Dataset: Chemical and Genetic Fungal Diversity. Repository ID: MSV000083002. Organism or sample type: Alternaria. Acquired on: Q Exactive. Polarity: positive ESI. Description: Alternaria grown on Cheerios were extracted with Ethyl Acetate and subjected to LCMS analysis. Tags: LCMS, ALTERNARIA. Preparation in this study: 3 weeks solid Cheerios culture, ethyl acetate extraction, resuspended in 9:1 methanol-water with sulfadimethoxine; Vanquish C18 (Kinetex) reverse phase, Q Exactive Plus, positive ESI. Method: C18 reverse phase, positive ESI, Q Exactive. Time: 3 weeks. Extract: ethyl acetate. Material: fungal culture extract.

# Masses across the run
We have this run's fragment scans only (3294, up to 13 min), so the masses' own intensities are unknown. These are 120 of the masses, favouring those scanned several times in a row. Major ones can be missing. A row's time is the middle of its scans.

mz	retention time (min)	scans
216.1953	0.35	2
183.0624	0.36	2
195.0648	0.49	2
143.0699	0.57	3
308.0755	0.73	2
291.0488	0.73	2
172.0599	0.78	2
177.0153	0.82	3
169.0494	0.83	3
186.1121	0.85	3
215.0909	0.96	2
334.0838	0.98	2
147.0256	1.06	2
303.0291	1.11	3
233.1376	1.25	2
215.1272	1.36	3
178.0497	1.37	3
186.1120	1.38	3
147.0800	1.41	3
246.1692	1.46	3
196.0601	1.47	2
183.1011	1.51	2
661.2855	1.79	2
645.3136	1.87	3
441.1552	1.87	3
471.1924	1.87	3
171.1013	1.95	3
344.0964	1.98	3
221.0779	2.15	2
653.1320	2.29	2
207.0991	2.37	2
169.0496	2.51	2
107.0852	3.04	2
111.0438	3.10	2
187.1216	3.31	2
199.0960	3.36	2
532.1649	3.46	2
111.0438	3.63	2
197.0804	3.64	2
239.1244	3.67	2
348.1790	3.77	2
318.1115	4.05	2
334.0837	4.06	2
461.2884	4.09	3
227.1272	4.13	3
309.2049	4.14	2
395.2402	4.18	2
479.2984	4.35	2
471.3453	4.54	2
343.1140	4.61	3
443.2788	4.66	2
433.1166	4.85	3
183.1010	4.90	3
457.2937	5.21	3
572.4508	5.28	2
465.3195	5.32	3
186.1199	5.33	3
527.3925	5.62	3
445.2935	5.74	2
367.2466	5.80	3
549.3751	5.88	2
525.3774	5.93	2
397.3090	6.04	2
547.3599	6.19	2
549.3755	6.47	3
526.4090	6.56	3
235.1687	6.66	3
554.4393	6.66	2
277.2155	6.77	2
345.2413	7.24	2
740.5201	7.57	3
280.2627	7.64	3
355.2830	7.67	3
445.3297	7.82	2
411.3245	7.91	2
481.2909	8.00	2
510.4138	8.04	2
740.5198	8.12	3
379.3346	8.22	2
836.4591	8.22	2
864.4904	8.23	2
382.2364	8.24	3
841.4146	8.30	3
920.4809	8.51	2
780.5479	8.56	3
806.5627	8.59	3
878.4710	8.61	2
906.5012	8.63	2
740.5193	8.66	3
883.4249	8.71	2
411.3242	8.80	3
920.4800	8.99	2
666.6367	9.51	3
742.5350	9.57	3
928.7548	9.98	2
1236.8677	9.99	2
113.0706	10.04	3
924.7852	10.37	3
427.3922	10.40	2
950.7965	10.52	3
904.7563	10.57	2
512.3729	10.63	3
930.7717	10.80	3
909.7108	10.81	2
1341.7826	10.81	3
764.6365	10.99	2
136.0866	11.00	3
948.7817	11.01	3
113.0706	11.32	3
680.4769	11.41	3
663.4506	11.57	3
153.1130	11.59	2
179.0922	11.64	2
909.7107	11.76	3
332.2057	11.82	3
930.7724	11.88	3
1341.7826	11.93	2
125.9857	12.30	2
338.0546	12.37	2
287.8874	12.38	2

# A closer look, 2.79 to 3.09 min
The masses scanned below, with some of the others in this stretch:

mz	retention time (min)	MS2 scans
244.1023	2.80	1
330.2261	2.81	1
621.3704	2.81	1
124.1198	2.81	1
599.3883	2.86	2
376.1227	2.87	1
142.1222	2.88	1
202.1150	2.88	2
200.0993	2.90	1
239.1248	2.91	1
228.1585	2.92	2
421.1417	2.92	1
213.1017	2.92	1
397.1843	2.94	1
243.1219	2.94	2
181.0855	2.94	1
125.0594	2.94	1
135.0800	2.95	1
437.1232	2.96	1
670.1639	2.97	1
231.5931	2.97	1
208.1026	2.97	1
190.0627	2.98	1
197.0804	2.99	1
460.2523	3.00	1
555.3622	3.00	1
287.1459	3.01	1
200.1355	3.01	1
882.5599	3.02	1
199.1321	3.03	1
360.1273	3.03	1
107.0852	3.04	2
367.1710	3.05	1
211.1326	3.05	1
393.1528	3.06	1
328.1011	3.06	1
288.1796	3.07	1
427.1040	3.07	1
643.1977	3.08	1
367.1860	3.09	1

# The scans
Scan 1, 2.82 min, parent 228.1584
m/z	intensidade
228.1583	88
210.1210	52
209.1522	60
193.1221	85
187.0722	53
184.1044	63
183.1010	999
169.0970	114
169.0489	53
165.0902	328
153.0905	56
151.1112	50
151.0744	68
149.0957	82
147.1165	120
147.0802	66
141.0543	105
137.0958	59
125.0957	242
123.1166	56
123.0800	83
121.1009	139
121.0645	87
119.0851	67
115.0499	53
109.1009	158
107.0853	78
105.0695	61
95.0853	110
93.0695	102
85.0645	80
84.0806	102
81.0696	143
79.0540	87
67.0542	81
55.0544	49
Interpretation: Composition C12H22NO3+; not identified further.
Annotated peaks: 228.1583 = precursor; 193.1221 = C12H17O2+ (H2O + NH3 lost); 183.1010 = C10H15O3+ (C2H7N lost); 165.0902 = C10H13O2+; 153.0905 = C9H13O2+ (C3H9NO lost); 151.1112 = C10H15O+ (C2H7NO2 lost); 151.0744 = C9H11O2+; 149.0957 = C10H13O+; 147.1165 = C11H15+; 147.0802 = C10H11O+; 141.0543 = C7H9O3+ (C5H13N lost); 137.0958 = C9H13O+ (C3H9NO2 lost); 125.0957 = C8H13O+ (C4H9NO2 lost); 123.1166 = C9H15+ (C3H7NO3 lost); 123.0800 = C8H11O+ (C4H11NO2 lost); 121.0645 = C8H9O+; 119.0851 = C9H11+; 109.1009 = C8H13+ (C4H9NO3 lost); 107.0853 = C8H11+ (C4H11NO3 lost); 105.0695 = C8H9+; 95.0853 = C7H11+ (C5H11NO3 lost); 93.0695 = C7H9+ (C5H13NO3 lost); 85.0645 = C5H9O+ (C7H13NO2 lost); 81.0696 = C6H9+ (C6H13NO3 lost); 79.0540 = C6H7+ (C6H15NO3 lost); 67.0542 = C5H7+ (C7H15NO3 lost); 55.0544 = C4H7+ (C8H15NO3 lost)

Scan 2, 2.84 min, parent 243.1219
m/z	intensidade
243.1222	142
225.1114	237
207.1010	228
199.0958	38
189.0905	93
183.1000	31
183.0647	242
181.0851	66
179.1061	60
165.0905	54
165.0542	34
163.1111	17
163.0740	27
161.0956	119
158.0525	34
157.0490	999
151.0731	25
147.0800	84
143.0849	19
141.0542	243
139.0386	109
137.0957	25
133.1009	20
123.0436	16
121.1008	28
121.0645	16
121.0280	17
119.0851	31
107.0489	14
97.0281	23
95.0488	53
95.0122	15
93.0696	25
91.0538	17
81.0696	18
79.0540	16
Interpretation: Ion C12H19O5+, likely [M+H]+ of C12H18O5; structure open.
Annotated peaks: 243.1222 = precursor; 225.1114 = C12H17O4+ (H2O lost); 207.1010 = C12H15O3+ (2 H2O lost); 189.0905 = C12H13O2+ (3 H2O lost); 183.0647 = C9H11O4+ (C3H8O lost); 181.0851 = C10H13O3+ (C2H6O2 lost); 179.1061 = C11H15O2+ (CH2O2 + H2O lost); 165.0905 = C10H13O2+ (C2H6O3 lost); 161.0956 = C11H13O+; 157.0490 = C7H9O4+ (C5H10O lost); 147.0800 = C10H11O+; 141.0542 = C7H9O3+ (C5H10O2 lost); 139.0386 = C7H7O3+ (C5H12O2 lost); 95.0488 = C6H7O+ (C6H12O4 lost)

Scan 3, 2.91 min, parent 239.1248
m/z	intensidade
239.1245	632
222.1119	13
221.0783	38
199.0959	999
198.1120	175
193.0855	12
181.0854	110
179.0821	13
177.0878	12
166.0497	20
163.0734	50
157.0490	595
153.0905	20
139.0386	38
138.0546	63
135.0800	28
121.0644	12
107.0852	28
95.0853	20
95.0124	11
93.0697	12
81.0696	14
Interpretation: Composition C11H20NaO4+; not identified further. Another ion of the same compound would help confirm this.

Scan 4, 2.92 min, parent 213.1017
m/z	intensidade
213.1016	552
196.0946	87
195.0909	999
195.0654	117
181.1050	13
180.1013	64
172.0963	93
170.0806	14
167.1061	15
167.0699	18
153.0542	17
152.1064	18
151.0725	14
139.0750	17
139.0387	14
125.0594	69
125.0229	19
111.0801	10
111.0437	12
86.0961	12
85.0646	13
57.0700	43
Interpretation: Ion C13H13N2O+, likely [M+H]+ of C13H12N2O; structure open.
Possible structures for C13H12N2O [M+H]+ (probability): Cordysinin C, CC(O)c1nccc2c1[nH]c1ccccc12 0.16; 2-(9H-beta-Carbolin-1-yl)ethanol, OCCc1nccc2c1[nH]c1ccccc12 0.10; none of these 0.74
Annotated peaks: 213.1016 = precursor; 195.0909 = C13H11N2+ (H2O lost)

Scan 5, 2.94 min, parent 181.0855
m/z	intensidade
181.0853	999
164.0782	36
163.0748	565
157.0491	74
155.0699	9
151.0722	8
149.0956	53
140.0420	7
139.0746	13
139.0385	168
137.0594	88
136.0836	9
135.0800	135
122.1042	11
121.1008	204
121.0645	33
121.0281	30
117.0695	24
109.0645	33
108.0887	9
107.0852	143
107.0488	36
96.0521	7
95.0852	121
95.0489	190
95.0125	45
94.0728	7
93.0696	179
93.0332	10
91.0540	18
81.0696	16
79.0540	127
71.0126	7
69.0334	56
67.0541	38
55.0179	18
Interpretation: Composition C10H13O3+; not identified further.
Annotated peaks: 181.0853 = precursor; 163.0748 = C10H11O2+ (H2O lost); 139.0385 = C7H7O3+ (C3H6 lost); 137.0594 = C8H9O2+ (C2H4O lost); 135.0800 = C9H11O+ (CH2O2 lost); 121.0645 = C8H9O+ (C2H4O2 lost); 121.0281 = C7H5O2+ (C3H8O lost); 117.0695 = C9H9+ (CH2O2 + H2O lost); 109.0645 = C7H9O+ (C3H4O2 lost); 107.0852 = C8H11+ (C2H2O3 lost); 107.0488 = C7H7O+ (C3H6O2 lost); 95.0852 = C7H11+ (C3H2O3 lost); 95.0489 = C6H7O+ (C4H6O2 lost); 95.0125 = C5H3O2+ (C5H10O lost); 93.0696 = C7H9+ (C3H4O3 lost); 79.0540 = C6H7+ (C4H6O3 lost); 69.0334 = C4H5O+ (C6H8O2 lost); 67.0541 = C5H7+ (C5H6O3 lost)

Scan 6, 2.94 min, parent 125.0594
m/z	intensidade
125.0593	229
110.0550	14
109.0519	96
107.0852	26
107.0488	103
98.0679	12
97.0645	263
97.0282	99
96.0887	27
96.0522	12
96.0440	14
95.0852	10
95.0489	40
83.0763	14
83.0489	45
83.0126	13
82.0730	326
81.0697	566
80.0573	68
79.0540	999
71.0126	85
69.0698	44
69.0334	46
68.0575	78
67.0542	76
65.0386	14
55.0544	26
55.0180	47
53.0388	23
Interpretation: Composition C7H9O2+; not identified further.
Annotated peaks: 125.0593 = precursor; 107.0488 = C7H7O+ (H2O lost); 97.0645 = C6H9O+ (CO lost); 97.0282 = C5H5O2+ (C2H4 lost); 95.0489 = C6H7O+ (CH2O lost); 83.0489 = C5H7O+ (C2H2O lost); 81.0697 = C6H9+ (CO2 lost); 79.0540 = C6H7+ (CH2O2 lost); 71.0126 = C3H3O2+ (C4H6 lost); 69.0698 = C5H9+ (C2O2 lost); 69.0334 = C4H5O+ (C3H4O lost); 67.0542 = C5H7+ (C2H2O2 lost); 55.0180 = C3H3O+ (C4H6O lost)

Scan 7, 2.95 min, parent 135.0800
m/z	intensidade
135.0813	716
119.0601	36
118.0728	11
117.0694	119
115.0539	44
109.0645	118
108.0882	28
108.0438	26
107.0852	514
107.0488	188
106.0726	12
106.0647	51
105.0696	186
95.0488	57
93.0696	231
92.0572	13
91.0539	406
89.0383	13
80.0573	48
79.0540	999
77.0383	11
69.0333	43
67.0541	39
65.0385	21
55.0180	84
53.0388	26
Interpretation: Composition C9H11O+; not identified further.
Annotated peaks: 135.0813 = precursor; 117.0694 = C9H9+ (H2O lost); 109.0645 = C7H9O+ (C2H2 lost); 107.0852 = C8H11+ (CO lost); 107.0488 = C7H7O+ (C2H4 lost); 105.0696 = C8H9+ (CH2O lost); 95.0488 = C6H7O+ (C3H4 lost); 93.0696 = C7H9+ (C2H2O lost); 91.0539 = C7H7+ (C2H4O lost); 79.0540 = C6H7+ (C3H4O lost); 69.0333 = C4H5O+ (C5H6 lost); 55.0180 = C3H3O+ (C6H8 lost)

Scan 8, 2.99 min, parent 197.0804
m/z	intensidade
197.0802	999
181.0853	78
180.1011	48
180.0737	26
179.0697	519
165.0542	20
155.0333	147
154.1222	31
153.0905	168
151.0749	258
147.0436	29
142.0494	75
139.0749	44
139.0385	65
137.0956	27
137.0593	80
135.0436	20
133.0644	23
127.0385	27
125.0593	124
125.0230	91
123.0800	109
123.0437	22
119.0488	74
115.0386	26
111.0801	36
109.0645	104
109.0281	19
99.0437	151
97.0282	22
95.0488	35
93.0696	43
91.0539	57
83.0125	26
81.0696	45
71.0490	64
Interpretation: Ion C10H13O4+, likely [M+H]+ of C10H12O4; structure open.
Possible structures for C10H12O4 [M+H]+ (probability): CCCC(=O)c1cc(OC)cc(=O)o1 (in silico) 0.13; 6-[(E)-3-hydroxyprop-1-enyl]-4-methoxy-5-methylpyran-2-one, COc1cc(=O)oc(C=CCO)c1C 0.09; Hydroxypestalopyrone, COc1cc(C(C)=CCO)oc(=O)c1 0.05; none of these 0.73
Annotated peaks: 197.0802 = precursor; 179.0697 = C10H11O3+ (H2O lost); 155.0333 = C7H7O4+ (C3H6 lost); 153.0905 = C9H13O2+ (CO2 lost); 151.0749 = C9H11O2+ (CH2O2 lost); 147.0436 = C9H7O2+; 139.0749 = C8H11O2+ (C2H2O2 lost); 139.0385 = C7H7O3+ (C3H6O lost); 137.0593 = C8H9O2+ (C2H4O2 lost); 133.0644 = C9H9O+ (CH2O2 + H2O lost); 127.0385 = C6H7O3+ (C4H6O lost); 125.0593 = C7H9O2+ (C3H4O2 lost); 125.0230 = C6H5O3+ (C4H8O lost); 123.0800 = C8H11O+ (C2H2O3 lost); 123.0437 = C7H7O2+ (C3H6O2 lost); 119.0488 = C8H7O+ (C2H6O3 lost); 115.0386 = C5H7O3+ (C5H6O lost); 111.0801 = C7H11O+ (C3H2O3 lost); 109.0645 = C7H9O+ (C3H4O3 lost); 99.0437 = C5H7O2+ (C5H6O2 lost); 97.0282 = C5H5O2+ (C5H8O2 lost); 95.0488 = C6H7O+ (C4H6O3 lost); 93.0696 = C7H9+ (C3H4O4 lost); 91.0539 = C7H7+ (C3H6O4 lost); 83.0125 = C4H3O2+ (C6H10O2 lost); 81.0696 = C6H9+ (C4H4O4 lost); 71.0490 = C4H7O+ (C6H6O3 lost)

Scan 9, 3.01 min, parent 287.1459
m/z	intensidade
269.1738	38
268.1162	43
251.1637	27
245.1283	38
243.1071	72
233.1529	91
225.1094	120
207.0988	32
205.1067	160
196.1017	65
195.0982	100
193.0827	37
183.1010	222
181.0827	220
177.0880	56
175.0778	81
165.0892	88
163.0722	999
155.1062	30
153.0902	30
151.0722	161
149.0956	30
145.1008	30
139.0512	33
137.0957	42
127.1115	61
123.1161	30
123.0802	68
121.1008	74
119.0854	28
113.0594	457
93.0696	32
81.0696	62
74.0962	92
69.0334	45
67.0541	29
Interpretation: By mass alone: 127.1115 C8H15O+, 123.0802 C8H11O+, 81.0696 C6H9+, 74.0962 C4H12N+. No confident formula. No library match.

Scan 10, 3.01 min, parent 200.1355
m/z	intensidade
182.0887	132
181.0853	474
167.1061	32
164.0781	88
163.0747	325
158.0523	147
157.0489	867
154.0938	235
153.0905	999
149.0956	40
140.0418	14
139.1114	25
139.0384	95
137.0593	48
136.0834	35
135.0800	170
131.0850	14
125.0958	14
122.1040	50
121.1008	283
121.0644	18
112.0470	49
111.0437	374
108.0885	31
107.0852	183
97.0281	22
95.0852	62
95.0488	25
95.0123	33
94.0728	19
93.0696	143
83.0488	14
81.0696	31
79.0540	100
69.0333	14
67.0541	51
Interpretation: Composition C11H19O3+; not identified further. The selected precursor is its M+1 isotope peak.

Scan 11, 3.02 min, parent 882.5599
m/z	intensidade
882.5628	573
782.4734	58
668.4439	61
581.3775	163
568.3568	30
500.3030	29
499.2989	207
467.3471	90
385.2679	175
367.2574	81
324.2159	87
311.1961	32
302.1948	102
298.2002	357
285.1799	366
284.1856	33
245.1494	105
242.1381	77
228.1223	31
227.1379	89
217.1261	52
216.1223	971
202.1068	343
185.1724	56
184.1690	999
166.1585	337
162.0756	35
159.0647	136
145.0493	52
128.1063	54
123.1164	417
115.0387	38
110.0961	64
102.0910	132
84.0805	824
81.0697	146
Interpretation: By mass alone: 166.1585 C11H20N+, 159.0647 C7H11O4+, 145.0493 C6H9O4+, 128.1063 C7H14NO+, 123.1164 C9H15+, 110.0961 C7H12N+, 102.0910 C5H12NO+, 84.0805 C5H10N+, 81.0697 C6H9+. Often a marker: 84.0805 (lysine or pipecolate immonium); isomers are possible. No confident formula. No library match.

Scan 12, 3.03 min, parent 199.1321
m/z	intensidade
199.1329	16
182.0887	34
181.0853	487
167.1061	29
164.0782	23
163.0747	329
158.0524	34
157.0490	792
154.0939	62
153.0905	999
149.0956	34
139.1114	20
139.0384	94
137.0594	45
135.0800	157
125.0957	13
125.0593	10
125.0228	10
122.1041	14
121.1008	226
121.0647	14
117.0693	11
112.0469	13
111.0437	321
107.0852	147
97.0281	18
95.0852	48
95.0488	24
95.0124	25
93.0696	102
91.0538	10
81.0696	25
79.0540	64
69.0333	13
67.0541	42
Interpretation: Ion C11H19O3+, likely [M+H]+ of C11H18O3; structure open.
Annotated peaks: 199.1329 = precursor; 153.0905 = C9H13O2+ (C2H6O lost); 137.0594 = C8H9O2+; 135.0800 = C9H11O+; 111.0437 = C6H7O2+ (C5H12O lost); 107.0852 = C8H11+ (C3H8O3 lost); 95.0852 = C7H11+ (C4H8O3 lost); 93.0696 = C7H9+ (C4H10O3 lost); 79.0540 = C6H7+ (C5H12O3 lost); 67.0541 = C5H7+ (C6H12O3 lost)

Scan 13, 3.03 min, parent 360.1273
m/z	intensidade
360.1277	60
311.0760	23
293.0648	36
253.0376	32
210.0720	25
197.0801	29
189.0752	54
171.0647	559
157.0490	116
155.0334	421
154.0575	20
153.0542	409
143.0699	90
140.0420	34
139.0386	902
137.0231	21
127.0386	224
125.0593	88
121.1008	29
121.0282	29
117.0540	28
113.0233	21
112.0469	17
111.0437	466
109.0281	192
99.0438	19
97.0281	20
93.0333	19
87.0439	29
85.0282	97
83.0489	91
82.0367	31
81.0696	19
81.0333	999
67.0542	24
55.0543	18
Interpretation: Ion C15H22NO9+, likely [M+NH4]+ of C15H18O9; structure open.
Annotated peaks: 360.1277 = precursor; 189.0752 = C8H13O5+ (C7H9NO4 lost); 171.0647 = C8H11O4+ (C7H11NO5 lost); 157.0490 = C7H9O4+; 155.0334 = C7H7O4+; 153.0542 = C8H9O3+; 143.0699 = C7H11O3+; 139.0386 = C7H7O3+; 127.0386 = C6H7O3+; 125.0593 = C7H9O2+; 111.0437 = C6H7O2+; 109.0281 = C6H5O2+; 85.0282 = C4H5O2+; 83.0489 = C5H7O+; 81.0333 = C5H5O+

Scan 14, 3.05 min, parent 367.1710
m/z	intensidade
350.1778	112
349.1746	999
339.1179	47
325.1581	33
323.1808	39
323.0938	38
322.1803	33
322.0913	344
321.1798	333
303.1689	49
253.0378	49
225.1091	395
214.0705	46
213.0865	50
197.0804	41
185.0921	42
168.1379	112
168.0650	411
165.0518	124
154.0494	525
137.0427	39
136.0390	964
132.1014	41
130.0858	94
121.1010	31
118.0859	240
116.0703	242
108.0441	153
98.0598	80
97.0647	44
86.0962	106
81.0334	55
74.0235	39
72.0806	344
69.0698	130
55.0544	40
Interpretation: By mass alone: 154.0494 C7H8NO3+, 130.0858 C6H12NO2+, 118.0859 C5H12NO2+, 116.0703 C5H10NO2+, 108.0441 C6H6NO+, 98.0598 C5H8NO+, 86.0962 C5H12N+, 81.0334 C5H5O+, 72.0806 C4H10N+, 69.0698 C5H9+. No confident formula. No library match.

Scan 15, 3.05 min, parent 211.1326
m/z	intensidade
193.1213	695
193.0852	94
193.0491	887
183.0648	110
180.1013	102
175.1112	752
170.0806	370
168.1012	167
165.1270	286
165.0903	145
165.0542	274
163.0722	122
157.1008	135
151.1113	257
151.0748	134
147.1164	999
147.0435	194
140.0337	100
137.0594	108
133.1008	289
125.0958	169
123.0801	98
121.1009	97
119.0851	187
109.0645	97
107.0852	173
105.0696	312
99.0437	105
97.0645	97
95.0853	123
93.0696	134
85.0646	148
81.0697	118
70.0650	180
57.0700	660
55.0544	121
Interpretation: Precursor loses H2O to 193.1213, 2 H2O to 175.1112, CH2O2 to 165.1270, CH2O2 + H2O to 147.1164. By mass alone: 165.1270 C11H17O+, 151.1113 C10H15O+, 147.1164 C11H15+, 137.0594 C8H9O2+, 133.1008 C10H13+, 125.0958 C8H13O+, 123.0801 C8H11O+, 119.0851 C9H11+, 109.0645 C7H9O+, 107.0852 C8H11+, 105.0696 C8H9+, 99.0437 C5H7O2+, 97.0645 C6H9O+, 95.0853 C7H11+, 93.0696 C7H9+, 85.0646 C5H9O+, 81.0697 C6H9+, 57.0700 C4H9+, 55.0544 C4H7+. No confident formula. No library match.

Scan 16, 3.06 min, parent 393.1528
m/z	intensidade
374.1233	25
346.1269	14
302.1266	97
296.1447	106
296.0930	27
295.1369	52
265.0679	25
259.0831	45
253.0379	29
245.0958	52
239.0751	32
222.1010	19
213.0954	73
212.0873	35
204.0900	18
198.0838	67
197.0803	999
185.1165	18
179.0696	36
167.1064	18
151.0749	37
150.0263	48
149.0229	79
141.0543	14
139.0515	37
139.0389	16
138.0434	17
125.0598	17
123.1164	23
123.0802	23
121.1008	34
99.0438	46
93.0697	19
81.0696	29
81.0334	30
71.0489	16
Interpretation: Elutes with scan 8, and together they fit one molecule, C10H12O4, as [M+H]+ there and [2M+H]+ here. That would make the ion C20H25O8+.
Annotated peaks: 245.0958 = C18H13O+; 213.0954 = C7H17O7+ (C13H8O lost); 197.0803 = C10H13O4+ (C10H12O4 lost); 149.0229 = C8H5O3+; 99.0438 = C5H7O2+

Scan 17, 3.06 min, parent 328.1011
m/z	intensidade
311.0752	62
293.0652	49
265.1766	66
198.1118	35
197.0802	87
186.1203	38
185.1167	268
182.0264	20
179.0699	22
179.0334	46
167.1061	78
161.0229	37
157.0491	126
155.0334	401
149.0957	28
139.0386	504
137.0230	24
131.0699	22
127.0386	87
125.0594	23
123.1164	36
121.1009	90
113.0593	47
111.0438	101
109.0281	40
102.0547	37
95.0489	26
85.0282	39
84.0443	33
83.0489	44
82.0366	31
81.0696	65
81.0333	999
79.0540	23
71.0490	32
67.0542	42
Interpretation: Ion C14H18NO8+, likely [M+NH4]+ of C14H14O8; structure open.
Annotated peaks: 311.0752 = C14H15O8+ (NH3 lost); 293.0652 = C14H13O7+ (H2O + NH3 lost); 197.0802 = C10H13O4+ (C4H5NO4 lost); 179.0334 = C9H7O4+ (C5H11NO4 lost); 167.1061 = C10H15O2+ (C4H3NO6 lost); 157.0491 = C7H9O4+ (C7H9NO4 lost); 155.0334 = C7H7O4+ (C7H11NO4 lost); 139.0386 = C7H7O3+ (C7H11NO5 lost); 127.0386 = C6H7O3+; 113.0593 = C6H9O2+; 111.0438 = C6H7O2+; 109.0281 = C6H5O2+; 83.0489 = C5H7O+; 81.0696 = C6H9+; 81.0333 = C5H5O+; 67.0542 = C5H7+

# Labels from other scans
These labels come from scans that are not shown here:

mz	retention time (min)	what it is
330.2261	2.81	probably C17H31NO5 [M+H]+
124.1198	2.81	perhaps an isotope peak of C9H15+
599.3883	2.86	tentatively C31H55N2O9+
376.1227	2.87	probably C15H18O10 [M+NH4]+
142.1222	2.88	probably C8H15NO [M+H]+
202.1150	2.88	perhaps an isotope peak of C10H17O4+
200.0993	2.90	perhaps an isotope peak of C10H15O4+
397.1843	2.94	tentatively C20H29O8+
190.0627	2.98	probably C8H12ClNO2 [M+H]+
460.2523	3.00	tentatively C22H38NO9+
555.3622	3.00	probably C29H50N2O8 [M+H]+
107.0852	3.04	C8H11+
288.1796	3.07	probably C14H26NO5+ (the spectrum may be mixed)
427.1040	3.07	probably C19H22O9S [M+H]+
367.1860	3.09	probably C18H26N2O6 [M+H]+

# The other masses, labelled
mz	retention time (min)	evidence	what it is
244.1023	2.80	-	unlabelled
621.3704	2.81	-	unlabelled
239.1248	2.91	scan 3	probably C11H20NaO4+
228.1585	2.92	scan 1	C12H22NO3+
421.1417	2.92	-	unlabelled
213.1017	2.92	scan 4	probably C13H12N2O [M+H]+
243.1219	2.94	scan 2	probably C12H18O5 [M+H]+
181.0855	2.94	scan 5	C10H13O3+
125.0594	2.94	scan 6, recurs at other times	C7H9O2+ (perhaps background, or a peak's tail)
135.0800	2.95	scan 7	C9H11O+
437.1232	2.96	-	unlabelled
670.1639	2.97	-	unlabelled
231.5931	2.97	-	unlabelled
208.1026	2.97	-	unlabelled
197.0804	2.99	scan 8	probably C10H12O4 [M+H]+
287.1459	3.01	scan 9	unlabelled
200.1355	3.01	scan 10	perhaps an isotope peak of C11H19O3+
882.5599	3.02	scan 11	unlabelled
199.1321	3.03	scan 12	probably C11H18O3 [M+H]+
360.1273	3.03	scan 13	probably C15H18O9 [M+NH4]+
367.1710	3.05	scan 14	unlabelled
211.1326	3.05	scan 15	unlabelled
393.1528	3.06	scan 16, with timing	probably [2M+H]+ of the molecule that gives 197.0804 (C10H12O4)
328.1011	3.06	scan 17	probably C14H14O8 [M+NH4]+
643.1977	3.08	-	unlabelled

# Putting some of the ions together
- At 2.99 min, 2 masses probably come from one molecule, C10H12O4: 197.0804 [M+H]+ and 393.1528 [2M+H]+.